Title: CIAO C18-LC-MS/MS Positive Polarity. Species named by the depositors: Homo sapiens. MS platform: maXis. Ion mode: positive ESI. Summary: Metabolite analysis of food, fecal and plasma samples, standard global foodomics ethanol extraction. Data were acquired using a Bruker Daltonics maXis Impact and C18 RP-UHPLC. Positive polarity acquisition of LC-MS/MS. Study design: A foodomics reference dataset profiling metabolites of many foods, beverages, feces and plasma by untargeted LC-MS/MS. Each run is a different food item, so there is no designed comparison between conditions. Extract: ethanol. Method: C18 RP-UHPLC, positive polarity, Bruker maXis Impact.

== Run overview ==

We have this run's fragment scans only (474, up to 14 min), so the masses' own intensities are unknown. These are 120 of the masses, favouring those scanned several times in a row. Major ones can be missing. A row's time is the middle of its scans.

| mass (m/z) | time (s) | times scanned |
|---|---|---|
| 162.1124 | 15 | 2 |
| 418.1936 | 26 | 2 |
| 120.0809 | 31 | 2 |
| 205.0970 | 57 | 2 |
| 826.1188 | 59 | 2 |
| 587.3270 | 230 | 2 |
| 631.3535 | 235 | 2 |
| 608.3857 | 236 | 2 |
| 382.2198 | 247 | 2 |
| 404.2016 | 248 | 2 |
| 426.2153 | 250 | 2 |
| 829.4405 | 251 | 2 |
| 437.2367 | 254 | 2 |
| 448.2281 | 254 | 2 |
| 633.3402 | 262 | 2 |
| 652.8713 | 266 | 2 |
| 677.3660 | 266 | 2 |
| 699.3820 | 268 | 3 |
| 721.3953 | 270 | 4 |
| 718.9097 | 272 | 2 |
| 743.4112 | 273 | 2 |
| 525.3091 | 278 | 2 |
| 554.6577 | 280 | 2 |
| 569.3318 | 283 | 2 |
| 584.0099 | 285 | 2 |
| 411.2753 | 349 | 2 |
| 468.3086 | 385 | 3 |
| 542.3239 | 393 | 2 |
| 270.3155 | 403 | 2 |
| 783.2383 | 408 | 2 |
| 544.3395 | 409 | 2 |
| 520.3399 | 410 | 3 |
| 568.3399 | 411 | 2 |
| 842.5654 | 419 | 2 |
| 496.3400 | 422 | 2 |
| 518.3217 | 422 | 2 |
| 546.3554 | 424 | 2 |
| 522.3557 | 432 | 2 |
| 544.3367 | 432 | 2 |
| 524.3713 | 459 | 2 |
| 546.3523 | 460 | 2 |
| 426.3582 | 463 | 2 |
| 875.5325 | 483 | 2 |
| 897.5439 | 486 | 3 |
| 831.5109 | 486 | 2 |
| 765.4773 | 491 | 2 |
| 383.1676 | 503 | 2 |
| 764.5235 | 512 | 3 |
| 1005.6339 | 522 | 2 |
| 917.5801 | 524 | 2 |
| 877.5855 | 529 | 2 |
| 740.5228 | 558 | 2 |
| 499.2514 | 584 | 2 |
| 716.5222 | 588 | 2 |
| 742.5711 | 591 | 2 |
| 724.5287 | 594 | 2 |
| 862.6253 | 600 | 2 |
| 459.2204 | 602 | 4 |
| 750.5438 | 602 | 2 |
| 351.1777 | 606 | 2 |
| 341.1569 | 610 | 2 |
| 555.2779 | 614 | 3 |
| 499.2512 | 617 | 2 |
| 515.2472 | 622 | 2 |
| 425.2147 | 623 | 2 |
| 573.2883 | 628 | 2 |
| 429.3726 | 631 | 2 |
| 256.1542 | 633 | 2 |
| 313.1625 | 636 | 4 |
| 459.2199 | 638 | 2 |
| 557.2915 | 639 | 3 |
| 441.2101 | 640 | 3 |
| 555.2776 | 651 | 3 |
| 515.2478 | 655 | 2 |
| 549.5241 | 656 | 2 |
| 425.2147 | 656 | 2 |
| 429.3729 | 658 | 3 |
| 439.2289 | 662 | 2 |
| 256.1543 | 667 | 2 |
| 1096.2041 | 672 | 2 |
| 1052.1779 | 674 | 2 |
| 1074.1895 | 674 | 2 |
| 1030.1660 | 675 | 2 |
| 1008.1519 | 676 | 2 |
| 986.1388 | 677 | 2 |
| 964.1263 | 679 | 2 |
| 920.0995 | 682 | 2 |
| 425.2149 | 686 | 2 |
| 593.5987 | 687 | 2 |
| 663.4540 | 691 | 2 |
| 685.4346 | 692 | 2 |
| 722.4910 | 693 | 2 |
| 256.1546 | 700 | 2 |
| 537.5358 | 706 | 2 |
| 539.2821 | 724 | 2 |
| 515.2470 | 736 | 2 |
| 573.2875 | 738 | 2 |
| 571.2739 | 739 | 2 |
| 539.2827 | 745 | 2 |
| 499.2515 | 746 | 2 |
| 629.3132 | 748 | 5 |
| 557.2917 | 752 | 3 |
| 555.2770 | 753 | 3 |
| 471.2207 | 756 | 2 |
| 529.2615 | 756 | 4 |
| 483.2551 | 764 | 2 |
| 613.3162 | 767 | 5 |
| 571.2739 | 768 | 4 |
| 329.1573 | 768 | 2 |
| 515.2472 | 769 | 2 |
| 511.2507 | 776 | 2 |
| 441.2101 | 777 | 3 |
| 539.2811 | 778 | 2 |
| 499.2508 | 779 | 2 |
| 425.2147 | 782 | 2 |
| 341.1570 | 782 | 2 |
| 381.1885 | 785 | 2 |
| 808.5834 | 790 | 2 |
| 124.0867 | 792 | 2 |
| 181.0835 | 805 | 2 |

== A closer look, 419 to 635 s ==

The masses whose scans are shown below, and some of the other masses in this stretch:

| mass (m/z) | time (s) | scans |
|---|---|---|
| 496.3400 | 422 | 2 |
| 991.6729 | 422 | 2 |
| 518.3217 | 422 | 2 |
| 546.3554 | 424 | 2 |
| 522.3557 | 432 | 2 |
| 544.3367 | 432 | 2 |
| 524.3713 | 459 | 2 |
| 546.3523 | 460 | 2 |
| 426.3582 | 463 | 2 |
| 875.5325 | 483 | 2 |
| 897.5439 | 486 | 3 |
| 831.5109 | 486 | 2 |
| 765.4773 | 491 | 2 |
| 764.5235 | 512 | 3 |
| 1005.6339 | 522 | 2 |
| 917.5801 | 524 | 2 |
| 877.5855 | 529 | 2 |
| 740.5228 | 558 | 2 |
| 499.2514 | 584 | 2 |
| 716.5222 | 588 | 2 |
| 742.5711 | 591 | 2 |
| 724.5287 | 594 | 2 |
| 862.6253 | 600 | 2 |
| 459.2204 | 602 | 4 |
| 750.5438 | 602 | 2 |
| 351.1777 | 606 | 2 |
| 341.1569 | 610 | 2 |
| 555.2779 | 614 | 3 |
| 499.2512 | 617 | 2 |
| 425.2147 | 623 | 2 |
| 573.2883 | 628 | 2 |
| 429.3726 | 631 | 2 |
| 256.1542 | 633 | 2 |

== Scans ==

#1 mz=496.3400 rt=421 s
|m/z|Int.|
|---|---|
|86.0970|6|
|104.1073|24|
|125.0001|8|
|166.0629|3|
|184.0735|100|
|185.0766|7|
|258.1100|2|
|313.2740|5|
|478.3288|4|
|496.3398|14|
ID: Level 3: LPC 16:0 | C24H50NO7P | [M+H]+.
Fragment ions:
  86.0970 = C5H12N+
  104.1073 = C5H14NO+
  125.0001 = C2H6O4P+
  184.0735 = C5H15NO4P+
  313.2740 = C19H37O3+
  478.3288 = C24H49NO6P+ loss of H2O
  496.3398 = C24H51NO7P+ (precursor)

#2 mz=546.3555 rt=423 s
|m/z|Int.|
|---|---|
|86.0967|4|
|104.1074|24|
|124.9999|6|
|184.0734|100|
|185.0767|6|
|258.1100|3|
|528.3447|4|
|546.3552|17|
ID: LPC 20:3, C28H52NO7P, [M+H]+; lysophosphatidylcholine by its class-specific fragments.
Fragment ions:
  86.0967 = C5H12N+
  104.1074 = C5H14NO+
  124.9999 = C2H6O4P+
  184.0734 = C5H15NO4P+
  528.3447 = C28H51NO6P+ loss of H2O
  546.3552 = C28H53NO7P+ (precursor)

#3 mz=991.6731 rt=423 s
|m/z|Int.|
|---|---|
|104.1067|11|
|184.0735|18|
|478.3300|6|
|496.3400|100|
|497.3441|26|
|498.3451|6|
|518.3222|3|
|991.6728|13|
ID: Appears at about the same time as scan 1, and together they fit one molecule, C24H50NO7P, as [M+H]+ there and [2M+H]+ here. So this ion is probably C48H101N2O14P2+.
Fragment ions:
  104.1067 = C5H14NO+
  184.0735 = C5H15NO4P+
  478.3300 = C24H49NO6P+
  496.3400 = C24H51NO7P+
  991.6728 = C48H101N2O14P2+ (precursor)

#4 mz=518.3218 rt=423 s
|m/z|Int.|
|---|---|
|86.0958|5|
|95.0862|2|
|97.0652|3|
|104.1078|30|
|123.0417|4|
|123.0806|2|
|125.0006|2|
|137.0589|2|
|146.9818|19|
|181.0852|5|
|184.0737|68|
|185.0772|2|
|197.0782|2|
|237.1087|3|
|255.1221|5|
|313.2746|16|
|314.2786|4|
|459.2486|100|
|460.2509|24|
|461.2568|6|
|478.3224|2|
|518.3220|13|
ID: Comes out with scan 1, and the two masses fit one molecule, C24H50NO7P, as [M+H]+ there and [M+Na]+ here. [M+Na]+ of LPC 16:0, C24H50NO7P. (p = 0.93).
Fragment ions:
  86.0958 = C5H12N+
  104.1078 = C5H14NO+
  146.9818 = C2H5NaO4P+
  313.2746 = C19H37O3+
  459.2486 = C21H41NaO7P+ loss of C3H9N
  518.3220 = C24H50NNaO7P+ (precursor)

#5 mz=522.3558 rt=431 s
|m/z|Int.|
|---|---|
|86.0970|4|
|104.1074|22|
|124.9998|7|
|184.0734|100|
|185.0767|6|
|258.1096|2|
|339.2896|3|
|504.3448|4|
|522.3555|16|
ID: Level 3: LPC 18:1 | C26H52NO7P | [M+H]+.
Fragment ions:
  86.0970 = C5H12N+
  104.1074 = C5H14NO+
  124.9998 = C2H6O4P+
  184.0734 = C5H15NO4P+
  504.3448 = C26H51NO6P+ loss of H2O
  522.3555 = C26H53NO7P+ (precursor)

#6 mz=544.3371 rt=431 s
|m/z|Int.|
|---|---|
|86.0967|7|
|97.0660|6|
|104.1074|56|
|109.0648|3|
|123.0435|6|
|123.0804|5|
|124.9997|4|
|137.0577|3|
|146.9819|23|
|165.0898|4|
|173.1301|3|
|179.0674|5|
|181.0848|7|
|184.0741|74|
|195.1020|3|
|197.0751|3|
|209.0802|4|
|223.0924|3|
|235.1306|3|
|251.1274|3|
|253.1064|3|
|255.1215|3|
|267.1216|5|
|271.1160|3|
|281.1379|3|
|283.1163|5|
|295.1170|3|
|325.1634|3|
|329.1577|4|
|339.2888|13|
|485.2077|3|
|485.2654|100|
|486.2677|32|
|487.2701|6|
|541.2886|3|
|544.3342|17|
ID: Appears at about the same time as scan 5, and the two masses fit one molecule, C26H52NO7P, as [M+H]+ there and [M+Na]+ here. That would make the ion C26H52NNaO7P+.
Fragment ions:
  86.0967 = C5H12N+
  104.1074 = C5H14NO+
  146.9819 = C2H5NaO4P+
  179.0674 = C8H12NaO3+
  485.2654 = C23H43NaO7P+ loss of C3H9N
  544.3342 = C26H52NNaO7P+ (precursor)

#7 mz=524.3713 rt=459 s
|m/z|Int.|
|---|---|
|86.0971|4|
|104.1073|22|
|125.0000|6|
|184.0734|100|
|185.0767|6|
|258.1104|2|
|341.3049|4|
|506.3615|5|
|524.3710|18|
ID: Lipid: LPC 18:0 (C26H54NO7P, [M+H]+). Branching and the place of the chain on the backbone are not determined.
Fragment ions:
  86.0971 = C5H12N+
  104.1073 = C5H14NO+
  125.0000 = C2H6O4P+
  184.0734 = C5H15NO4P+
  506.3615 = C26H53NO6P+ loss of H2O
  524.3710 = C26H55NO7P+ (precursor)

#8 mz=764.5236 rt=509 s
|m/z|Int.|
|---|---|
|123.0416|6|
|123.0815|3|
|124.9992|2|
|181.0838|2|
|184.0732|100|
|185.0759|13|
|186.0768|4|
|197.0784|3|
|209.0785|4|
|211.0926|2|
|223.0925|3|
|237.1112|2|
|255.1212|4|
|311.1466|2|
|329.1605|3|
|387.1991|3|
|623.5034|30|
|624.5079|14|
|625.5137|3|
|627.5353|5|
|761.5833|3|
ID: Ion formula C43H75NO8P+; adduct and structure open. (p = 0.99). Likely class: Glycerophospholipids.
Fragment ions:
  184.0732 = C5H15NO4P+
  627.5353 = C41H71O4+

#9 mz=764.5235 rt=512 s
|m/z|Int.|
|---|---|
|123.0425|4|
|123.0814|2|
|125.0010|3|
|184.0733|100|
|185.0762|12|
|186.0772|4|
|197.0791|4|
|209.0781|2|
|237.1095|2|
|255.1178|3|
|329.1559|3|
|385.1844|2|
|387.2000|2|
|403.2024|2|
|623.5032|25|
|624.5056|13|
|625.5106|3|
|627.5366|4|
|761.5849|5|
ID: Ion formula C43H75NO8P+; adduct and structure open. (p = 0.99).
Fragment ions:
  184.0733 = C5H15NO4P+
  627.5366 = C41H71O4+

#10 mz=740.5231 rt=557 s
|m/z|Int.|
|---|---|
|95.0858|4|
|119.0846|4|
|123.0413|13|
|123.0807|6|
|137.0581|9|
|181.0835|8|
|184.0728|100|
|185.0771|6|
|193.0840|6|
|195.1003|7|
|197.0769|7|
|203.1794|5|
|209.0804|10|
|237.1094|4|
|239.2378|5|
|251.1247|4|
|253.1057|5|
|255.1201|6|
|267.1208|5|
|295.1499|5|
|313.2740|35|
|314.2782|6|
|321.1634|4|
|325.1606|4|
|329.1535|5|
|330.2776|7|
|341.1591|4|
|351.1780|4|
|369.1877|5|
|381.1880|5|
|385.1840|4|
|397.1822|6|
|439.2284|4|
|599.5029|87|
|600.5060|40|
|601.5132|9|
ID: Ion formula C41H75NO8P+; adduct and structure open. (p = 1.00).
Fragment ions:
  95.0858 = C7H11+
  184.0728 = C5H15NO4P+
  203.1794 = C15H23+
  239.2378 = C16H31O+
  313.2740 = C19H37O3+
  329.1535 = C23H21O2+
  599.5029 = C39H67O4+

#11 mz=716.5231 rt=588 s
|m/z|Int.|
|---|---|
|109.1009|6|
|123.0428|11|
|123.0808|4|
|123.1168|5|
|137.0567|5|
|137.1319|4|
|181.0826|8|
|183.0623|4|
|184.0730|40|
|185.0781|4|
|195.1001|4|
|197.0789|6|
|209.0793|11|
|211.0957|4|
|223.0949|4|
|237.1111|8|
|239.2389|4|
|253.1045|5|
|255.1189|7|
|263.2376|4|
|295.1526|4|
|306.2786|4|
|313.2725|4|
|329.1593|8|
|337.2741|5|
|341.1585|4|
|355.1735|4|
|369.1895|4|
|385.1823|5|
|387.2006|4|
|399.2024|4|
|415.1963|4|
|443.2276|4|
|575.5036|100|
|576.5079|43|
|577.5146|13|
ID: Ion formula C39H75NO8P+; adduct and structure open. (p = 0.99).
Fragment ions:
  109.1009 = C8H13+
  123.1168 = C9H15+
  184.0730 = C5H15NO4P+
  337.2741 = C21H37O3+
  575.5036 = C37H67O4+

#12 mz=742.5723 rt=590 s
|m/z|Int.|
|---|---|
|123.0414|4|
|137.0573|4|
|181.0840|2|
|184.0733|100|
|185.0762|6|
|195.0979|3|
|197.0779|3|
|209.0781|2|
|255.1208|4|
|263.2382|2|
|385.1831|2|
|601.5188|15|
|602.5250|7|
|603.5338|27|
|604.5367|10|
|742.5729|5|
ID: [M+H]+ of PC O-34:3, C42H80NO7P (rule-based lipid annotation).
Fragment ions:
  184.0733 = C5H15NO4P+
  601.5188 = C39H69O4+
  742.5729 = C42H81NO7P+ (precursor)

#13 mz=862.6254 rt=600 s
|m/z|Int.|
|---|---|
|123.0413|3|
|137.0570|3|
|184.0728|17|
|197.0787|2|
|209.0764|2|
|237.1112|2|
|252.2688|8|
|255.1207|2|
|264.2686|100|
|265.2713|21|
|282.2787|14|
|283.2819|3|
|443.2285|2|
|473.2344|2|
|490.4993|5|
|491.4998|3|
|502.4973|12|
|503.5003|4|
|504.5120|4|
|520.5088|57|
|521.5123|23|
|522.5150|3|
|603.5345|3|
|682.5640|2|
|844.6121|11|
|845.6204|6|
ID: [M+H]+ of Hex2Cer 18:1;O2/16:0, C46H87NO13; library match, given at the level the spectrum supports. Double-bond positions are not determined.
Fragment ions:
  252.2688 = C17H34N+
  264.2686 = C18H34N+
  490.4993 = C33H64NO+
  520.5088 = C34H66NO2+
  682.5640 = C40H76NO7+

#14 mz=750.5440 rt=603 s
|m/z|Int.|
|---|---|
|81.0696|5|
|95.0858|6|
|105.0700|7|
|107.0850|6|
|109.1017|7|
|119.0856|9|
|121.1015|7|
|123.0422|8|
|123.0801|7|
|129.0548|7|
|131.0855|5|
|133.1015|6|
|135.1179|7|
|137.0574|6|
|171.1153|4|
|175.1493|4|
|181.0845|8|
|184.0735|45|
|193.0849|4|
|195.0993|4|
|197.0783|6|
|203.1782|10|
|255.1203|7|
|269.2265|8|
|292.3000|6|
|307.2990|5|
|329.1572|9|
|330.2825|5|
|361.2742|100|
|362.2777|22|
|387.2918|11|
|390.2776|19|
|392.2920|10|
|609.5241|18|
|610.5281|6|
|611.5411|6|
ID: Ion formula C43H77NO7P+; adduct and structure open. (p = 1.00).
Fragment ions:
  81.0696 = C6H9+
  95.0858 = C7H11+
  105.0700 = C8H9+
  107.0850 = C8H11+
  109.1017 = C8H13+
  119.0856 = C9H11+
  121.1015 = C9H13+
  129.0548 = C6H9O3+
  131.0855 = C10H11+
  133.1015 = C10H13+
  135.1179 = C10H15+
  175.1493 = C13H19+
  184.0735 = C5H15NO4P+
  269.2265 = C20H29+
  292.3000 = C20H38N+
  361.2742 = C23H37O3+
  387.2918 = C28H37N+•
  390.2776 = C20H41NO4P+
  611.5411 = C41H71O3+

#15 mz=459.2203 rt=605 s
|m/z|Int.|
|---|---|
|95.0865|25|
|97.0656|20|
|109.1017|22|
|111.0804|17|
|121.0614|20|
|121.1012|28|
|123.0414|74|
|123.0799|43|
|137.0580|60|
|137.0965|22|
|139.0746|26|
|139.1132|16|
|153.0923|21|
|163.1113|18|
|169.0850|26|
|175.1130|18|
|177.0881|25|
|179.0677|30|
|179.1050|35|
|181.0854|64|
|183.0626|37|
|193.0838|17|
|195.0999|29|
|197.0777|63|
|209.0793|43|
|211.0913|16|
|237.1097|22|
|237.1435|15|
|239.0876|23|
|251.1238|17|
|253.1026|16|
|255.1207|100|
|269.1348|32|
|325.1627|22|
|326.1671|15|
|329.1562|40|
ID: Ion formula C20H36NaO10+; adduct and structure open. This ion alone may not settle the call. (p = 0.90).
Fragment ions:
  95.0865 = C7H11+
  97.0656 = C6H9O+
  109.1017 = C8H13+
  111.0804 = C7H11O+
  121.1012 = C9H13+
  137.0965 = C9H13O+
  153.0923 = C9H13O2+
  163.1113 = C11H15O+
  175.1130 = C12H15O+
  177.0881 = C9H14NaO2+
  179.0677 = C8H12NaO3+
  179.1050 = C9H16NaO2+
  183.0626 = C7H12NaO4+
  193.0838 = C9H14NaO3+
  325.1627 = C15H26NaO6+

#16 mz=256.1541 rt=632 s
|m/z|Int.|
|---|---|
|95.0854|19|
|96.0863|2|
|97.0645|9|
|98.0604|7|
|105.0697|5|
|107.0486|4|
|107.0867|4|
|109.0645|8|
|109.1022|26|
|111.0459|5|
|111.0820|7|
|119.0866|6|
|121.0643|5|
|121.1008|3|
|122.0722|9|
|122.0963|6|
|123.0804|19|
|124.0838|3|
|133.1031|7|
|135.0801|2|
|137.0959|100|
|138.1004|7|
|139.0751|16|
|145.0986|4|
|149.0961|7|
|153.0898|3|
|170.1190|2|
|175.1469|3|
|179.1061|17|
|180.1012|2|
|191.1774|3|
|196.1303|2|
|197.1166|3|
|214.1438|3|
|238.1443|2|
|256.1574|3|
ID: Ion formula C13H22NO4+; adduct and structure open. (p = 0.97).
Fragment ions:
  95.0854 = C7H11+
  97.0645 = C6H9O+
  98.0604 = C5H8NO+
  105.0697 = C8H9+
  107.0486 = C7H7O+
  109.0645 = C7H9O+
  109.1022 = C8H13+
  119.0866 = C9H11+
  121.0643 = C8H9O+
  122.0963 = C8H12N+
  137.0959 = C9H13O+
  139.0751 = C8H11O2+
  149.0961 = C10H13O+
  179.1061 = C11H15O2+ loss of C2H7NO2
  256.1574 = C13H22NO4+ (precursor)

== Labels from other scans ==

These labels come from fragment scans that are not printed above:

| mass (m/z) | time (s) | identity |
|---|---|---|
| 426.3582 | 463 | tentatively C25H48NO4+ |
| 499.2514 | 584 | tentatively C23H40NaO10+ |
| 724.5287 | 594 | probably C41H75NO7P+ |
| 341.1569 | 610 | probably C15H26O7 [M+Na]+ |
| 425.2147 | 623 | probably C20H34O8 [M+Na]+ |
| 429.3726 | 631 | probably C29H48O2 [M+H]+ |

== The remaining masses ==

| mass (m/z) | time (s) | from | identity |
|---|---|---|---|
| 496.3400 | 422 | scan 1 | LPC 16:0, C24H50NO7P [M+H]+ |
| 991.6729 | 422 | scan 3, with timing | probably [2M+H]+ of the molecule that gives 496.3400 (LPC 16:0) |
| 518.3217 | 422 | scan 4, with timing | probably [M+Na]+ of the molecule that gives 496.3400 (LPC 16:0) |
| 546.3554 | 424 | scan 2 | LPC 20:3, C28H52NO7P [M+H]+ |
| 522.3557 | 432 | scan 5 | LPC 18:1, C26H52NO7P [M+H]+ |
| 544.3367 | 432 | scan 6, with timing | probably [M+Na]+ of the molecule that gives 522.3557 (LPC 18:1) |
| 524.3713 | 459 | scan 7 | LPC 18:0, C26H54NO7P [M+H]+ |
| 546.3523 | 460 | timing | probably [M+Na]+ of the molecule that gives 524.3713 (LPC 18:0) |
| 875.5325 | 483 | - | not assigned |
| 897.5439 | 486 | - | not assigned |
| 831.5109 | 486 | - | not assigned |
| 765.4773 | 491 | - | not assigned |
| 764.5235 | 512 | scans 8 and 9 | C43H75NO8P+ |
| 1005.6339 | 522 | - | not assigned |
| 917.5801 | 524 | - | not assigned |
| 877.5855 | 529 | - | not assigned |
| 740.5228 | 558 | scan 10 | C41H75NO8P+ |
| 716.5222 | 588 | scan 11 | C39H75NO8P+ |
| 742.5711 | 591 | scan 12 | PC O-34:3, C42H80NO7P [M+H]+ |
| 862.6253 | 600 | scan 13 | putatively Hex2Cer 18:1;O2/16:0, C46H87NO13 [M+H]+ |
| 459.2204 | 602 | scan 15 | probably C20H36NaO10+ |
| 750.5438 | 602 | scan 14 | C43H77NO7P+ |
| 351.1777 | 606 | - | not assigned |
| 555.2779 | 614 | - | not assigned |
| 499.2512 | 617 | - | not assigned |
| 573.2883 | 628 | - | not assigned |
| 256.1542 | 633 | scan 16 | C13H22NO4+ |

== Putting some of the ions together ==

- At 422 s, 3 masses probably come from one molecule, LPC 16:0 (C24H50NO7P): 496.3400 [M+H]+, 518.3217 [M+Na]+ and 991.6729 [2M+H]+.
- At 432 s, 2 masses probably come from one molecule, LPC 18:1 (C26H52NO7P): 522.3557 [M+H]+ and 544.3367 [M+Na]+.
- At 459 s, 2 masses probably come from one molecule, LPC 18:0 (C26H54NO7P): 524.3713 [M+H]+ and 546.3523 [M+Na]+.